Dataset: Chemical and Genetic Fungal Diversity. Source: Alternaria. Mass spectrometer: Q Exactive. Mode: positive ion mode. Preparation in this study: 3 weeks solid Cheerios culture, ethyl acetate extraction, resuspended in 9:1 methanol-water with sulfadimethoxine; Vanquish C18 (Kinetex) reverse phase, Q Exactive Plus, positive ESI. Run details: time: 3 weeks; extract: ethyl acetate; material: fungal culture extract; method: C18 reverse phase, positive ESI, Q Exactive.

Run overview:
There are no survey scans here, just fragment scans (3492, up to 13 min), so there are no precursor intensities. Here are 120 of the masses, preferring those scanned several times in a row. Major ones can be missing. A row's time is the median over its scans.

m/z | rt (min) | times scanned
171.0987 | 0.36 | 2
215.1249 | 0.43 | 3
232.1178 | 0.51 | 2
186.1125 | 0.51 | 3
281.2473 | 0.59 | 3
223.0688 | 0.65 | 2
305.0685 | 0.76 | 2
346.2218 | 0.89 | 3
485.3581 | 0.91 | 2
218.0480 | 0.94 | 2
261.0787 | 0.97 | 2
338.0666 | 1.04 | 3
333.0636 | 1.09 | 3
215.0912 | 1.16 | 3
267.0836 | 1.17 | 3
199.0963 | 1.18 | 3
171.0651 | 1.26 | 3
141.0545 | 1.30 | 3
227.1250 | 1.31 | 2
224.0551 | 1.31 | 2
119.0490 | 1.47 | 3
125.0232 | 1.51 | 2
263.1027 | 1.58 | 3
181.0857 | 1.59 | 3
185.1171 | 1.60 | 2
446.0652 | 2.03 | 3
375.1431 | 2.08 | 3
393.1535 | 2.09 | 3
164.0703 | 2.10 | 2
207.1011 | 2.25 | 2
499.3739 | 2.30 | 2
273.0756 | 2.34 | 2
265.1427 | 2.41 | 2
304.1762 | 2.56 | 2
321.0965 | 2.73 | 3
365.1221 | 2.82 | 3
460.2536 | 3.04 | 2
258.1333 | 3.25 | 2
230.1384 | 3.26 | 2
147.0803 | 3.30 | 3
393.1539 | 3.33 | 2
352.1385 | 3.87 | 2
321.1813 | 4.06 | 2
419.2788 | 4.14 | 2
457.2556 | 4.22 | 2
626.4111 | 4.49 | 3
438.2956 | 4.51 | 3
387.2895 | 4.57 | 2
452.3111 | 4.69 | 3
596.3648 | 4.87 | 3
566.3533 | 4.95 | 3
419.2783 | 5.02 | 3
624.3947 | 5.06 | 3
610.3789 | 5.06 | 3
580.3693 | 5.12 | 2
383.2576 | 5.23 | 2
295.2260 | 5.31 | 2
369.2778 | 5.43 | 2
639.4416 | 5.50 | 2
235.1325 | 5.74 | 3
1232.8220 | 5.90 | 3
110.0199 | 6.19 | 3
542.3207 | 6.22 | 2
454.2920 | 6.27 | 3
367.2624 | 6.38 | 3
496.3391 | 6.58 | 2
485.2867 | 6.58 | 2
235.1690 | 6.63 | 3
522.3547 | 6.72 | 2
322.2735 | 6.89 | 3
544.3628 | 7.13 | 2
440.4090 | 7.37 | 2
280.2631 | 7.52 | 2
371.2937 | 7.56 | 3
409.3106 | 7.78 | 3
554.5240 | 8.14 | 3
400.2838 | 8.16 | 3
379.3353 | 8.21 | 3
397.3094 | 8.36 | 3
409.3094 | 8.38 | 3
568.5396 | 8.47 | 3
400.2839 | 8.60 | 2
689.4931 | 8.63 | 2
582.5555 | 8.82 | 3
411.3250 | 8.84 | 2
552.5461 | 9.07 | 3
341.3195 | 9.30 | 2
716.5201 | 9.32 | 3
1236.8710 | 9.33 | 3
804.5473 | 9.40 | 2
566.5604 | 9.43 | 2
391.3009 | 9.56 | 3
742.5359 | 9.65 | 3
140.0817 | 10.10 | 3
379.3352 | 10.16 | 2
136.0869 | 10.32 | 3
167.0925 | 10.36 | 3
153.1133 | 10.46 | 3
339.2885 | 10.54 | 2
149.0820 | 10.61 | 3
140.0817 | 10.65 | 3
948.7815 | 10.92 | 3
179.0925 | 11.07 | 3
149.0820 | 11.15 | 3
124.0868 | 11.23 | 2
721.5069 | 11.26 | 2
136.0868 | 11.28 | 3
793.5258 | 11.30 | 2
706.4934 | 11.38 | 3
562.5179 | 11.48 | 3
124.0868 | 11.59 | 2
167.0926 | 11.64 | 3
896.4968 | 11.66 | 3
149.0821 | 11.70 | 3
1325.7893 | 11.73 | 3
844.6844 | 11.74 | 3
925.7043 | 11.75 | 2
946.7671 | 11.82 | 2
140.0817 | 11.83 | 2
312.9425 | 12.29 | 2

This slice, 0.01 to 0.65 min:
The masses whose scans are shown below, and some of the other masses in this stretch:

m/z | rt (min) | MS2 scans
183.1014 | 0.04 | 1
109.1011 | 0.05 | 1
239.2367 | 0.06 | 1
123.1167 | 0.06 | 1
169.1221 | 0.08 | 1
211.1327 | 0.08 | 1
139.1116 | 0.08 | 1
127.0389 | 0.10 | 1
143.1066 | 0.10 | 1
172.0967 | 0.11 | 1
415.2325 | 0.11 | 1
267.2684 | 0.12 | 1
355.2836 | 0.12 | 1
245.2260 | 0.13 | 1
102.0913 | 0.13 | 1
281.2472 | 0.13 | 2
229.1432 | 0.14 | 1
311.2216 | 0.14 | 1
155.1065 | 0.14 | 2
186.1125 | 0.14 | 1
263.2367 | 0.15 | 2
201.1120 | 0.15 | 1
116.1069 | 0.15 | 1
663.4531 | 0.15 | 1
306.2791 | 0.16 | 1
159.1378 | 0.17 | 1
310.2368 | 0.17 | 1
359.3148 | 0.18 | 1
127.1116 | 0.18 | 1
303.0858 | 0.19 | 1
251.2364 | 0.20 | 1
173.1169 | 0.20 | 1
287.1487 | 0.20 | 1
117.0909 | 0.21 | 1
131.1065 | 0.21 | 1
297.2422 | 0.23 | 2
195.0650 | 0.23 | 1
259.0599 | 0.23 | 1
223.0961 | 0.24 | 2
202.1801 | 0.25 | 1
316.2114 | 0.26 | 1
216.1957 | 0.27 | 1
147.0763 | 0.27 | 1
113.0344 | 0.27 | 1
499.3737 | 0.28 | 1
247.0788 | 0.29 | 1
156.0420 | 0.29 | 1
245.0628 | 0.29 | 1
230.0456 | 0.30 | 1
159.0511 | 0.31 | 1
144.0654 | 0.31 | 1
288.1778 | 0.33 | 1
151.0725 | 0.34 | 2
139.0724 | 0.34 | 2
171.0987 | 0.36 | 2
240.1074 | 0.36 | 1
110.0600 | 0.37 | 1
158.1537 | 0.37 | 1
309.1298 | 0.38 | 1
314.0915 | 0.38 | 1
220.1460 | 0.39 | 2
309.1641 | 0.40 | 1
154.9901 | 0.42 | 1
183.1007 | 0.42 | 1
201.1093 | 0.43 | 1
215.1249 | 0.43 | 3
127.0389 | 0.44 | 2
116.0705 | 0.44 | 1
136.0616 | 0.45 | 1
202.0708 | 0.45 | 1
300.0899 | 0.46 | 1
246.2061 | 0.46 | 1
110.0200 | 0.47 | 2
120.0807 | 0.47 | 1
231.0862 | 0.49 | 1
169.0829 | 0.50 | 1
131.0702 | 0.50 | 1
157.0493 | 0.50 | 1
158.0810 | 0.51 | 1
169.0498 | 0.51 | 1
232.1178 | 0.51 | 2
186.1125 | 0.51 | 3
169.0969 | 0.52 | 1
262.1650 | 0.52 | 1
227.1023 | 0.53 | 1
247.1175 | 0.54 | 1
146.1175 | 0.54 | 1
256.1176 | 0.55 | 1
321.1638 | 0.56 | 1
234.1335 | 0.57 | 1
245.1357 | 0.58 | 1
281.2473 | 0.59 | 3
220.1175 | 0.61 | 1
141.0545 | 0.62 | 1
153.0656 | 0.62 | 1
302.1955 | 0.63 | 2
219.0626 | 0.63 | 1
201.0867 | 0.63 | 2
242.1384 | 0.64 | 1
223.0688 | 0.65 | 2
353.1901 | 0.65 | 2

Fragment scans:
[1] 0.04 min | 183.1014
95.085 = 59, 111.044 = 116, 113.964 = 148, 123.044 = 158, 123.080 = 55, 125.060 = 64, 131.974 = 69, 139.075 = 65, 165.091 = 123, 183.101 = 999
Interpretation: C10H15O3+; most likely C10H14O3 as [M+H]+. No structure assigned.
Peaks: 95.085 C7H11+ loss of C3H4O3; 111.044 C6H7O2+ loss of C4H8O; 123.044 C7H7O2+ loss of C3H8O; 123.080 C8H11O+ loss of C2H4O2; 125.060 C7H9O2+ loss of C3H6O; 139.075 C8H11O2+ loss of C2H4O; 165.091 C10H13O2+ loss of H2O; 183.101 precursor

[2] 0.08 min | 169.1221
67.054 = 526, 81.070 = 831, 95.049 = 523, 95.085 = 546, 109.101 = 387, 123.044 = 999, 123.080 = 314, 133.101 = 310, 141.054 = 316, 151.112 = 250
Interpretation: The ion is C10H17O2+.
Peaks: 67.054 C5H7+; 81.070 C6H9+ loss of C4H8O2; 95.049 C6H7O+ loss of C4H10O; 95.085 C7H11+ loss of C3H6O2; 109.101 C8H13+ loss of C2H4O2; 123.080 C8H11O+ loss of C2H6O; 133.101 C10H13+ loss of 2 H2O; 151.112 C10H15O+ loss of H2O

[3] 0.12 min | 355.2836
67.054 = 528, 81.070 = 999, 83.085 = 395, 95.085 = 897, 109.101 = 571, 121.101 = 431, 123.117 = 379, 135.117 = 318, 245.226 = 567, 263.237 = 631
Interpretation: C21H39O4+; most likely C21H38O4 as [M+H]+. No structure assigned.
Peaks: 67.054 C5H7+; 81.070 C6H9+; 83.085 C6H11+; 95.085 C7H11+; 109.101 C8H13+; 121.101 C9H13+; 123.117 C9H15+; 135.117 C10H15+; 245.226 C18H29+; 263.237 C18H31O+ loss of C3H8O3

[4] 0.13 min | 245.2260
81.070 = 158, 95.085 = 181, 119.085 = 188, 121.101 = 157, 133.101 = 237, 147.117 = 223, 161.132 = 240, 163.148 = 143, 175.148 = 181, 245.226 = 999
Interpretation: By mass alone: 163.148 C12H19+, 161.132 C12H17+, 147.117 C11H15+, 133.101 C10H13+, 121.101 C9H13+, 119.085 C9H11+, 95.085 C7H11+, 81.070 C6H9+.

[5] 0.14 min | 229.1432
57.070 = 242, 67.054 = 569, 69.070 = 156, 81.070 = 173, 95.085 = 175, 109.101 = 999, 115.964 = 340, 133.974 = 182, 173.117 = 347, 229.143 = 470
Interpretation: C12H21O4+; most likely C12H20O4 as [M+H]+. No structure assigned.
Peaks: 57.070 C4H9+; 67.054 C5H7+; 69.070 C5H9+; 81.070 C6H9+; 95.085 C7H11+; 109.101 C8H13+; 173.117 C9H17O3+ loss of C3H4O; 229.143 precursor

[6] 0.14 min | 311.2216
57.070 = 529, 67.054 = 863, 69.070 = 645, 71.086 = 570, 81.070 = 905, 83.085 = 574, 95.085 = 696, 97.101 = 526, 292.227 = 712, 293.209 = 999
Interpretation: The ion is C18H31O4+.
Peaks: 57.070 C4H9+; 67.054 C5H7+; 69.070 C5H9+; 71.086 C5H11+; 81.070 C6H9+; 83.085 C6H11+; 95.085 C7H11+; 97.101 C7H13+

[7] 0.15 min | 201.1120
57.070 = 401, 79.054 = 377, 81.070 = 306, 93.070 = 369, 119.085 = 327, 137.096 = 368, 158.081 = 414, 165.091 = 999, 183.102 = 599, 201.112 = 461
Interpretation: C10H17O4+; most likely C10H16O4 as [M+H]+. No structure assigned.
Peaks: 57.070 C4H9+; 79.054 C6H7+; 81.070 C6H9+; 93.070 C7H9+; 119.085 C9H11+; 137.096 C9H13O+ loss of CH2O2 + H2O; 165.091 C10H13O2+ loss of 2 H2O; 183.102 C10H15O3+ loss of H2O; 201.112 precursor

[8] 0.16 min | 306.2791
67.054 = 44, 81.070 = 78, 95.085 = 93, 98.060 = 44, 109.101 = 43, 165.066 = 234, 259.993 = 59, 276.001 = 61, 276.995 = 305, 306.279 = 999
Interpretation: Best ion formula, uncertain: C20H36NO+.

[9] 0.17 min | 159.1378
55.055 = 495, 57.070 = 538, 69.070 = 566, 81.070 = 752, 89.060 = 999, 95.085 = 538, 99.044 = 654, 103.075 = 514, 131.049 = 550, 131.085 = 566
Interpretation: C9H19O2+; most likely C9H18O2 as [M+H]+. No structure assigned.
Peaks: 55.055 C4H7+; 57.070 C4H9+; 69.070 C5H9+ loss of C4H10O2; 81.070 C6H9+; 95.085 C7H11+; 103.075 C5H11O2+ loss of C4H8
Candidates for C9H18O2 [M+H]+, with the chance of each: Perlargonic acid, CCCCCCCCC(=O)O (17%); 7-methyloctanoic acid, CC(C)CCCCCC(=O)O (14%); 6-methyloctanoic acid, CCC(C)CCCCC(=O)O (7%); 4-Methyl-octanoic Acid, CCCCC(C)CCC(=O)O (5%); 4-hydroxynon-2-en-1-ol, CCCCCC(O)C=CCO (3%); not listed (54%)

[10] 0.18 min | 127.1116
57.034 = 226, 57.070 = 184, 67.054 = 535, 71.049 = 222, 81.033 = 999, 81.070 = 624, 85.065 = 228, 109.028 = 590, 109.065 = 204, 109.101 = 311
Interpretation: C8H15O+; most likely C8H14O as [M+H]+. No structure assigned.
Peaks: 57.034 C3H5O+ loss of C5H10; 57.070 C4H9+ loss of C4H6O; 67.054 C5H7+ loss of C3H8O; 71.049 C4H7O+ loss of C4H8; 81.070 C6H9+ loss of C2H6O; 85.065 C5H9O+ loss of C3H6; 109.101 C8H13+ loss of H2O

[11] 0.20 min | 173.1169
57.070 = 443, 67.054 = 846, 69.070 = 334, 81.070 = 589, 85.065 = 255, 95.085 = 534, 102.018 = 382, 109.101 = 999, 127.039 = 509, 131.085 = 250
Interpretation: Neutral losses: CH2O2 + H2O to 109.101. By mass alone: 109.101 C8H13+, 95.085 C7H11+, 85.065 C5H9O+, 81.070 C6H9+, 69.070 C5H9+, 67.054 C5H7+, 57.070 C4H9+.

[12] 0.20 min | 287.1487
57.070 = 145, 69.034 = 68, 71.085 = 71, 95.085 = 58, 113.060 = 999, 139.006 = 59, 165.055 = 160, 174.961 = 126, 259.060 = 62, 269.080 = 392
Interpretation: Tentatively C=C(C)C(=O)OCCOCCOCCOC(=O)C(=C)C (C14H22O6, [M+H]+).
Peaks: 57.070 C4H9+; 69.034 C4H5O+; 71.085 C5H11+; 95.085 C7H11+; 113.060 C6H9O2+
Candidates for C14H22O6 [M+H]+, with the chance of each: C=C(C)C(=O)OCCOCCOCCOC(=O)C(=C)C (56%); not listed (44%)

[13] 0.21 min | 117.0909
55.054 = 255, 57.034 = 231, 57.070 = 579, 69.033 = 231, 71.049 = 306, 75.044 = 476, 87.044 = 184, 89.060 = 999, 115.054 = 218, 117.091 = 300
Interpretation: C6H13O2+; most likely C6H12O2 as [M+H]+. No structure assigned.
Peaks: 55.054 C4H7+ loss of C2H6O2; 57.034 C3H5O+ loss of C3H8O; 57.070 C4H9+ loss of C2H4O2; 69.033 C4H5O+; 71.049 C4H7O+ loss of C2H6O; 75.044 C3H7O2+ loss of C3H6; 87.044 C4H7O2+ loss of C2H6; 89.060 C4H9O2+ loss of C2H4; 117.091 precursor
Candidates for C6H12O2 [M+H]+, with the chance of each: hexanoate, CCCCCC(=O)O (36%); 2-Methylvaleric Acid, CCCC(C)C(=O)O (11%); 4-Methylvaleric acid, CC(C)CCC(=O)O (5%); 2-ethylbutyric acid, CCC(CC)C(=O)O (4%); not listed (44%)

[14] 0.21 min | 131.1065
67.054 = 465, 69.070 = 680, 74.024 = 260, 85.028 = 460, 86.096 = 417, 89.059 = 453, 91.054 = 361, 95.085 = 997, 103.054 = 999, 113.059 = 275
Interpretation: Neutral losses: 2 H2O to 95.085, C3H6 to 89.059. By mass alone: 89.059 C4H9O2+, 86.096 C5H12N+, 69.070 C5H9+. Possible markers: 89.059 (polyethylene glycol unit), 86.096 (leucine or isoleucine immonium).

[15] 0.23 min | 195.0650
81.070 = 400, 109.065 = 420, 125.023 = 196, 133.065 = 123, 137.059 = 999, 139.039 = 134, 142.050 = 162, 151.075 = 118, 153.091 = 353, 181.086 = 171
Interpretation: C10H11O4+; most likely C10H10O4 as [M+H]+. No structure assigned.
Peaks: 81.070 C6H9+; 109.065 C7H9O+ loss of C3H2O3; 125.023 C6H5O3+ loss of C4H6O; 133.065 C9H9O+ loss of CH2O3; 137.059 C8H9O2+ loss of C2H2O2; 139.039 C7H7O3+ loss of C3H4O; 151.075 C9H11O2+ loss of CO2

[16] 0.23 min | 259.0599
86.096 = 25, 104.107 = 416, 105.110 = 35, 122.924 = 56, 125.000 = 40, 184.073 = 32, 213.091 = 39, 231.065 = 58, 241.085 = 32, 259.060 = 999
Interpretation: The ion is C14H11O5+. This scan alone may not settle the call.

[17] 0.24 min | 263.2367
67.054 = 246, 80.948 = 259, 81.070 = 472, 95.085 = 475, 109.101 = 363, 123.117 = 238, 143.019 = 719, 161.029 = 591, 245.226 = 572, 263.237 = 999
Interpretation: The ion is C18H31O+.
Peaks: 67.054 C5H7+; 81.070 C6H9+; 95.085 C7H11+; 109.101 C8H13+; 123.117 C9H15+; 245.226 C18H29+ loss of H2O; 263.237 precursor

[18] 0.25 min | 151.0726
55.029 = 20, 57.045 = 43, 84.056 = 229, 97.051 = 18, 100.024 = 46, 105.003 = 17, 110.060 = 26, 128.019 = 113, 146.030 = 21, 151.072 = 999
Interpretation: By mass alone: 110.060 C6H8NO+, 97.051 C3H5N4+, 84.056 C3H6N3+, 57.045 C2H5N2+.

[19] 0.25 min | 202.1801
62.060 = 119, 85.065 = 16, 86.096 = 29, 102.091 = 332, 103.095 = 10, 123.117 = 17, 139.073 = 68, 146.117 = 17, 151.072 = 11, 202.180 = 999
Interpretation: Likely 4-Hydroxy-1-(2-hydroxyethyl)-2,2,6,6-tetramethylpiperidine, CC1(C)CC(O)CC(C)(C)N1CCO (C11H23NO2, [M+H]+).
Peaks: 62.060 C2H8NO+; 85.065 C5H9O+; 86.096 C5H12N+; 102.091 C5H12NO+; 123.117 C9H15+; 146.117 C7H16NO2+ loss of C4H8; 202.180 precursor
Candidates for C11H23NO2 [M+H]+, with the chance of each: 4-Hydroxy-1-(2-hydroxyethyl)-2,2,6,6-tetramethylpiperidine, CC1(C)CC(O)CC(C)(C)N1CCO (76%); 1-(2-hydroxyethyl)-2,2,5,6-tetramethylpiperidin-4-ol, CC1C(O)CC(C)(C)N(CCO)C1C (4%); 1-(2-hydroxyethyl)-2,2,5,5-tetramethylpiperidin-4-ol, CC1(C)CN(CCO)C(C)(C)CC1O (4%); not listed (16%)

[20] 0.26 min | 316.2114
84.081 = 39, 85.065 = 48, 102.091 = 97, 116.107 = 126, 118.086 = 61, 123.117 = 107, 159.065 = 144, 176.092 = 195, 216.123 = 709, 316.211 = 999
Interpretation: Tentatively COC(=O)CCC(=O)OCCN1C(C)(C)CC(O)CC1(C)C (C16H29NO5, [M+H]+).
Peaks: 84.081 C5H10N+; 85.065 C5H9O+; 102.091 C5H12NO+; 116.107 C6H14NO+; 118.086 C5H12NO2+; 123.117 C9H15+; 159.065 C7H11O4+; 176.092 C7H14NO4+; 216.123 C10H18NO4+; 316.211 precursor
Candidates for C16H29NO5 [M+H]+, with the chance of each: COC(=O)CCC(=O)OCCN1C(C)(C)CC(O)CC1(C)C (64%); C=C(CC(=O)OC)OOCCN1C(C)(C)CC(O)CC1(C)C (6%); COC(=O)CCC(=O)OCCN1C(C)(C)CCC(O)C1(C)C (3%); not listed (27%)

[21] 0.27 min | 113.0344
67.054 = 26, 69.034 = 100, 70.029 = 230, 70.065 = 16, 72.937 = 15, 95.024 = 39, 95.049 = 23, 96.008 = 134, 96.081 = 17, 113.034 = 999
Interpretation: Likely Uracil, O=c1cc[nH]c(=O)[nH]1 (C4H4N2O2, [M+H]+).
Peaks: 70.029 C3H4NO+ loss of HNCO; 95.024 C4H3N2O+ loss of H2O; 96.008 C4H2NO2+ loss of NH3; 113.034 precursor
Candidates for C4H4N2O2 [M+H]+, with the chance of each: Uracil, O=c1cc[nH]c(=O)[nH]1 (78%); not listed (22%)

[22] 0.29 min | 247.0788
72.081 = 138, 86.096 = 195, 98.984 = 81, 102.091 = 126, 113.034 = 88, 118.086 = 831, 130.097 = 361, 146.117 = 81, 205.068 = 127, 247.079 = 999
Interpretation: Neutral losses: C2H2O to 205.068. By mass alone: 113.034 C4H5N2O2+, 72.081 C4H10N+.

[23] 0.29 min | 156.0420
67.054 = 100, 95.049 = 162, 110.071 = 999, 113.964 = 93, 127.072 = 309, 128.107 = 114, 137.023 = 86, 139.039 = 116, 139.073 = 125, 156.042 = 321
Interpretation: Best ion formula, uncertain: C3H11NO4P+. The call may need more than this one scan. Some main peaks are unassigned, so the spectrum may be mixed.

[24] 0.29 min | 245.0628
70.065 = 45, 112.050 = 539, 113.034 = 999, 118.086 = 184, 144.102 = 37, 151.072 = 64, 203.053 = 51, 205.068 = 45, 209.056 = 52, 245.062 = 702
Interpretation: Best ion formula, uncertain: C8H14NaO7+. Another ion of the same compound would help confirm this.

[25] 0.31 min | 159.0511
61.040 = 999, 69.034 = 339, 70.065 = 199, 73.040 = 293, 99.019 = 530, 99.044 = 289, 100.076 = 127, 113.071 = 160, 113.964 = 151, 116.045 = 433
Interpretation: C4H7N4O3+; most likely C4H6N4O3 as [M+H]+. No structure assigned.
Peaks: 73.040 C2H5N2O+ loss of C2H2N2O2; 99.019 C3H3N2O2+ loss of CH4N2O; 116.045 C3H6N3O2+ loss of HNCO
Candidates for C4H6N4O3 [M+H]+, with the chance of each: Allantoin, NC(=O)NC1N=C(O)N=C1O (45%); 6-amino-5-nitroso-1,3-diazinane-2,4-dione, NC1NC(=O)NC(=O)C1N=O (6%); (5-hydroxy-2-oxo-1H-imidazol-3-yl)urea, NC(=O)Nn1cc(O)[nH]c1=O (4%); not listed (45%)

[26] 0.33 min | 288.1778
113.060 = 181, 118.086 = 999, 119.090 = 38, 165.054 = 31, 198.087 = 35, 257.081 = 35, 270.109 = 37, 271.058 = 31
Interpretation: By mass alone: 118.086 C5H12NO2+.

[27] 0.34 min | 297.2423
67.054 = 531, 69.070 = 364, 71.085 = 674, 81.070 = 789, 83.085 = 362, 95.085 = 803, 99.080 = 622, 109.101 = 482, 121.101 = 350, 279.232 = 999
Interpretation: The ion is C18H33O3+.
Peaks: 67.054 C5H7+; 69.070 C5H9+; 71.085 C5H11+; 81.070 C6H9+; 83.085 C6H11+; 95.085 C7H11+; 99.080 C6H11O+; 109.101 C8H13+; 121.101 C9H13+; 279.232 C18H31O2+ loss of H2O

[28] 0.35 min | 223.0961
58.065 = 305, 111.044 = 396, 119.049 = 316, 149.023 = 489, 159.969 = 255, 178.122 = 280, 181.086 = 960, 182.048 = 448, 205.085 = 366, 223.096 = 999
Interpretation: The ion is C12H15O4+.
Peaks: 111.044 C6H7O2+; 119.049 C8H7O+; 149.023 C8H5O3+ loss of C4H10O; 181.086 C10H13O3+ loss of C2H2O; 205.085 C12H13O3+ loss of H2O; 223.096 precursor

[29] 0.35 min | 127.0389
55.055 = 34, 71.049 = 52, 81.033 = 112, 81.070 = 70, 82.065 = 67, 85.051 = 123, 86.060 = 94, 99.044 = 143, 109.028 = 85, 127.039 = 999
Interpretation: The ion is C6H7O3+.
Peaks: 55.055 C4H7+ loss of C2O3; 71.049 C4H7O+ loss of C2O2; 81.033 C5H5O+ loss of CH2O2; 99.044 C5H7O2+ loss of CO; 109.028 C6H5O2+ loss of H2O; 127.039 precursor

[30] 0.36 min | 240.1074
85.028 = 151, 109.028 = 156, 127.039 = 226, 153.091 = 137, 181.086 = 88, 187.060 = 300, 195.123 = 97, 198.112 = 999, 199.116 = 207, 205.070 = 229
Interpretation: C8H18NO7+; most likely C8H14O7 as [M+NH4]+. No structure assigned.

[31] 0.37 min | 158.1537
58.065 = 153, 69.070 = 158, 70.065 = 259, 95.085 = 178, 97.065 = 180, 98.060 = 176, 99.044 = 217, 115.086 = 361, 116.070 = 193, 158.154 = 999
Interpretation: Best ion formula, uncertain: C9H20NO+.

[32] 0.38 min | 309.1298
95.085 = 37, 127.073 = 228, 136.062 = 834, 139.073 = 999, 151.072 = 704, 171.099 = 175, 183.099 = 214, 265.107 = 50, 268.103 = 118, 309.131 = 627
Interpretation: C12H17N6O4+; most likely C12H16N6O4 as [M+H]+. No structure assigned. This scan alone may not settle the call.
Peaks: 136.062 C5H6N5+; 183.099 C6H11N6O+; 268.103 C10H14N5O4+ loss of C2H3N; 309.131 precursor
Candidates for C12H16N6O4 [M+H]+, with the chance of each: NECA, CCNC(=O)C1OC(n2cnc3c(N)ncnc32)C(O)C1O (22%); not listed (78%)

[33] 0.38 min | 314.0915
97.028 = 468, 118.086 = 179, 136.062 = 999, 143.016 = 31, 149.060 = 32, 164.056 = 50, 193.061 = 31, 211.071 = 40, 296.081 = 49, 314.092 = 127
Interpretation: Likely 5'-Deoxy-5'-(methylsulfinyl)adenosine, C[S+]([O-])CC1OC(n2cnc3c(N)ncnc32)C(O)C1O (C11H15N5O4S, [M+H]+). Class: 5'-deoxyribonucleosides.
Peaks: 97.028 C5H5O2+; 118.086 C5H12NO2+; 136.062 C5H6N5+ protonated adenine; 164.056 C6H6N5O+; 211.071 C9H11N2O4+; 296.081 C11H14N5O3S+ loss of H2O; 314.092 precursor
Candidates for C11H15N5O4S [M+H]+, with the chance of each: 5'-Deoxy-5'-(methylsulfinyl)adenosine, C[S+]([O-])CC1OC(n2cnc3c(N)ncnc32)C(O)C1O (71%); not listed (29%)

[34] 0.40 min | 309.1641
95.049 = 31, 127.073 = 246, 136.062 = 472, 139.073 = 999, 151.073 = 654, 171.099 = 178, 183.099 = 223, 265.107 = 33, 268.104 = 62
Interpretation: Best ion formula, uncertain: C12H25N2O7+. This scan alone may not settle the call.

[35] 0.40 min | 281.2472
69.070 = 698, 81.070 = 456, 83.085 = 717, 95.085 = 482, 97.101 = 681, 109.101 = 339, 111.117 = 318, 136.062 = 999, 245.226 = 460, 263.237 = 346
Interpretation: The ion is C18H33O2+. Class: Fatty Acyls.
Peaks: 69.070 C5H9+; 81.070 C6H9+; 83.085 C6H11+; 95.085 C7H11+; 97.101 C7H13+; 109.101 C8H13+; 111.117 C8H15+; 245.226 C18H29+ loss of 2 H2O; 263.237 C18H31O+ loss of H2O

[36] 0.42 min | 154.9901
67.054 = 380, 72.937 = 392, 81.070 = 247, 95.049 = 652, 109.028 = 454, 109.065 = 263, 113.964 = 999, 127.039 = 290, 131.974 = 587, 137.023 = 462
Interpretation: Reads as iron adduct ion (FeC4H7N2O+). This scan alone may not settle the call.

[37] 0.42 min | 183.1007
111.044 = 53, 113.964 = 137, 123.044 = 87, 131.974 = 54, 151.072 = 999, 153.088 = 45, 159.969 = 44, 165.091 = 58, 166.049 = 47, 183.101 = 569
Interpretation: The ion is C10H15O3+. This scan alone may not settle the call. Some main peaks are unassigned, so the spectrum may be mixed.

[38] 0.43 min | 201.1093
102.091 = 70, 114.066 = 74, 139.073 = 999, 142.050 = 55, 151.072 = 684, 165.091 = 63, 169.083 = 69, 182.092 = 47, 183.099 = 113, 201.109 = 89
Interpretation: C6H13N6O2+; most likely C6H12N6O2 as [M+H]+. No structure assigned.
Peaks: 114.066 C4H8N3O+ loss of C2H5N3O; 183.099 C6H11N6O+ loss of H2O; 201.109 precursor
Candidates for C6H12N6O2 [M+H]+, with the chance of each: COCNc1nc(N)nc(NCO)n1 (24%); not listed (76%)

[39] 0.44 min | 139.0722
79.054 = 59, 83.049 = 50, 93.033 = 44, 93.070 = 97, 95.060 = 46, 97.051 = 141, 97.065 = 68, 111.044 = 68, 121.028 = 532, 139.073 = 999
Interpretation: The ion is C4H7N6+. This scan alone may not settle the call.

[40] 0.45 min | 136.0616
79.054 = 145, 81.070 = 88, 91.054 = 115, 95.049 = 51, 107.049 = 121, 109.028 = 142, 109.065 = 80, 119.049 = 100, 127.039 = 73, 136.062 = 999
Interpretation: Best ion formula, uncertain: C5H6N5+.

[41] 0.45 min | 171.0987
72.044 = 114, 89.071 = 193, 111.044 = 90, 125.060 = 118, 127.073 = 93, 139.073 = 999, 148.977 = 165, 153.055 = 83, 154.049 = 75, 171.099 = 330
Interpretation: Tentatively 2-N-(methoxymethyl)-1,3,5-triazine-2,4,6-triamine, COCNc1nc(N)nc(N)n1 (C5H10N6O, [M+H]+). This scan alone may not settle the call.
Peaks: 89.071 C3H9N2O+ loss of C2H2N4; 171.099 precursor
Candidates for C5H10N6O [M+H]+, with the chance of each: 2-N-(methoxymethyl)-1,3,5-triazine-2,4,6-triamine, COCNc1nc(N)nc(N)n1 (68%); not listed (32%)

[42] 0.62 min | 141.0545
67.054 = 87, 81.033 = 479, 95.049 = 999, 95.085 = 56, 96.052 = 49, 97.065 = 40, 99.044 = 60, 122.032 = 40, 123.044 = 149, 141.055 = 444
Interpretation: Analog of Phloroglucinol (Oc1cc(O)cc(O)c1); mass difference +14.0157, +CH2. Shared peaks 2, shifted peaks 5. Likely C7H8O3, observed as [M+H]+. The scaffold is a hypothesis.
Peaks: 67.054 C5H7+ loss of C2H2O3; 81.033 C5H5O+ loss of C2H4O2; 95.049 C6H7O+ loss of CH2O2; 99.044 C5H7O2+ loss of C2H2O; 123.044 C7H7O2+ loss of H2O; 141.055 precursor

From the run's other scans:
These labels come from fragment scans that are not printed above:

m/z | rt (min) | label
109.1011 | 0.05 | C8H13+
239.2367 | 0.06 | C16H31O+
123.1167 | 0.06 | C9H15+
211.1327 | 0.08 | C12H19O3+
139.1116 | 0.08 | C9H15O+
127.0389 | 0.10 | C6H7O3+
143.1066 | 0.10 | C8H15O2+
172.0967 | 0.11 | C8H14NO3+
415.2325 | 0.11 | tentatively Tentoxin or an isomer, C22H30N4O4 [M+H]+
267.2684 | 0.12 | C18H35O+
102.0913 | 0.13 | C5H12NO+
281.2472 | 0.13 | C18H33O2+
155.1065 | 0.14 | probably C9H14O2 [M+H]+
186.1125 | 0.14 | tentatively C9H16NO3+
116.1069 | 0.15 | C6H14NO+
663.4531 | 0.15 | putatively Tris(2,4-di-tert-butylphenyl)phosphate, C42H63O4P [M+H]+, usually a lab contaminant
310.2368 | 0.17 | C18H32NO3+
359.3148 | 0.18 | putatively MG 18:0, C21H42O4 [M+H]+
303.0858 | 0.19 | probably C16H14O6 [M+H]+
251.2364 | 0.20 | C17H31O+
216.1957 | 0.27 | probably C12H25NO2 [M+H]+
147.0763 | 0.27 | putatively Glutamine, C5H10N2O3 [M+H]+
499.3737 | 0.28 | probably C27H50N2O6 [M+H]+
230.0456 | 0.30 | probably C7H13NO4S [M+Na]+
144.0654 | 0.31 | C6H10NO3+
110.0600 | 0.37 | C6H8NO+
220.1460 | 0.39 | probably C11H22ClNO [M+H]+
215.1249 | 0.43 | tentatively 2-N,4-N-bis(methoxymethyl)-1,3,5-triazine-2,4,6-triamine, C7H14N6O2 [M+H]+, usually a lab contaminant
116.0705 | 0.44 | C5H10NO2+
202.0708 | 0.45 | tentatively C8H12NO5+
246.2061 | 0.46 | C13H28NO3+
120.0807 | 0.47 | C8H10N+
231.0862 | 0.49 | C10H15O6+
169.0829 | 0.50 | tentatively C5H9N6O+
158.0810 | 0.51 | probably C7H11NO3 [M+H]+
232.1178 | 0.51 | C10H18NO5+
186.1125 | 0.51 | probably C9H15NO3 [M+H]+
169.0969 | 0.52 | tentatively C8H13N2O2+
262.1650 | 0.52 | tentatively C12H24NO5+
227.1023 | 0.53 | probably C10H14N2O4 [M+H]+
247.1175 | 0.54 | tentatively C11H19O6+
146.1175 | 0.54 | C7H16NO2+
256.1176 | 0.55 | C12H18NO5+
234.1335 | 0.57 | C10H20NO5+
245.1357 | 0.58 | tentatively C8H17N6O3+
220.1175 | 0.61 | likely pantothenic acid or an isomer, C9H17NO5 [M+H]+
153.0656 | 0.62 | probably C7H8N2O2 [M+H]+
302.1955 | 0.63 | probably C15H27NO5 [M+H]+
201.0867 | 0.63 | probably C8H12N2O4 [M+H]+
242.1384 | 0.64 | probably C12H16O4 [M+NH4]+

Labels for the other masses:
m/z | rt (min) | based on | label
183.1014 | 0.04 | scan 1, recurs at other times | probably C10H14O3 [M+H]+ (perhaps background, or a peak's tail)
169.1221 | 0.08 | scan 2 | C10H17O2+
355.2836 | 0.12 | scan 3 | probably C21H38O4 [M+H]+
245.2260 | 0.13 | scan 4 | not assigned
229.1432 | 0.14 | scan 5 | probably C12H20O4 [M+H]+
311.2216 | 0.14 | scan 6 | C18H31O4+
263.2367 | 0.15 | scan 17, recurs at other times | C18H31O+ (perhaps background, or a peak's tail)
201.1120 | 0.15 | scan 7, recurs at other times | probably C10H16O4 [M+H]+ (perhaps background, or a peak's tail)
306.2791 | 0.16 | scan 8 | tentatively C20H36NO+
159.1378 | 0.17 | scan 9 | probably C9H18O2 [M+H]+
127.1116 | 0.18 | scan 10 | probably C8H14O [M+H]+
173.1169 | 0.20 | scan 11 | not assigned
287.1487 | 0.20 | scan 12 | tentatively C=C(C)C(=O)OCCOCCOCCOC(=O)C(=C)C, C14H22O6 [M+H]+, usually a lab contaminant
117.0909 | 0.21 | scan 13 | probably C6H12O2 [M+H]+
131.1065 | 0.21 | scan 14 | not assigned
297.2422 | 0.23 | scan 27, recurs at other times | C18H33O3+ (perhaps background, or a peak's tail)
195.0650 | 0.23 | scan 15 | probably C10H10O4 [M+H]+
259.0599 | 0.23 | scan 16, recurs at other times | probably C14H11O5+ (perhaps background, or a peak's tail)
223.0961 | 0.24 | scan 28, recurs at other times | C12H15O4+ (perhaps background, or a peak's tail)
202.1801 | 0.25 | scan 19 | likely 4-Hydroxy-1-(2-hydroxyethyl)-2,2,6,6-tetramethylpiperidine, C11H23NO2 [M+H]+, usually a lab contaminant
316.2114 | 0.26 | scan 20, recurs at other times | tentatively COC(=O)CCC(=O)OCCN1C(C)(C)CC(O)CC1(C)C, C16H29NO5 [M+H]+, usually a lab contaminant (perhaps background, or a peak's tail)
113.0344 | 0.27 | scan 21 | likely Uracil, C4H4N2O2 [M+H]+
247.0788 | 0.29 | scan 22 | not assigned
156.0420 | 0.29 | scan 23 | tentatively C3H11NO4P+ (the spectrum may be mixed)
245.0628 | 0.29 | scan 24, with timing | probably [M+Na]+ of the molecule that gives 240.1074 (C8H14O7)
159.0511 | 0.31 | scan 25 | probably C4H6N4O3 [M+H]+
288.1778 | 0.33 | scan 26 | not assigned
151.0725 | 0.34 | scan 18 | not assigned
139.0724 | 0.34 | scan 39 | probably C4H7N6+
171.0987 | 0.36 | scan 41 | tentatively 2-N-(methoxymethyl)-1,3,5-triazine-2,4,6-triamine, C5H10N6O [M+H]+
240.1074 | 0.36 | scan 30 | probably C8H14O7 [M+NH4]+
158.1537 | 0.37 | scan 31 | tentatively C9H20NO+
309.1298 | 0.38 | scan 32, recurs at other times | probably C12H16N6O4 [M+H]+ (perhaps background, or a peak's tail)
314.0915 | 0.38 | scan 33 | likely 5'-Deoxy-5'-(methylsulfinyl)adenosine, C11H15N5O4S [M+H]+
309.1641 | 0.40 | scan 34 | tentatively C12H25N2O7+
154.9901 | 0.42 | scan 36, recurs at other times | probably an iron adduct ion (perhaps background, or a peak's tail)
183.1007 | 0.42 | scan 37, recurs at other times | probably C10H15O3+ (the spectrum may be mixed) (perhaps background, or a peak's tail)
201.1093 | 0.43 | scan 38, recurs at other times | probably C6H12N6O2 [M+H]+ (perhaps background, or a peak's tail)
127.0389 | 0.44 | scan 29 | C6H7O3+
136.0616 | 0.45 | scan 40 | tentatively C5H6N5+
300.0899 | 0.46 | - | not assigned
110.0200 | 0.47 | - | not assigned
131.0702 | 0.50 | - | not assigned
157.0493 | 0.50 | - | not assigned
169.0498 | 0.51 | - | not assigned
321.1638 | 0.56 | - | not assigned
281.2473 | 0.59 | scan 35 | C18H33O2+
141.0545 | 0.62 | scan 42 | probably C7H8O3 [M+H]+
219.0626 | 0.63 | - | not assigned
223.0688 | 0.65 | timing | probably [M+Na]+ of the molecule that gives 201.0867 (C8H12N2O4)
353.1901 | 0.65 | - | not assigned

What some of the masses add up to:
- At 0.36 min, 2 masses probably come from one molecule, C8H14O7: 240.1074 [M+NH4]+ and 245.0628 [M+Na]+.
- At 0.63 min, 2 masses probably come from one molecule, C8H12N2O4: 201.0867 [M+H]+ and 223.0688 [M+Na]+.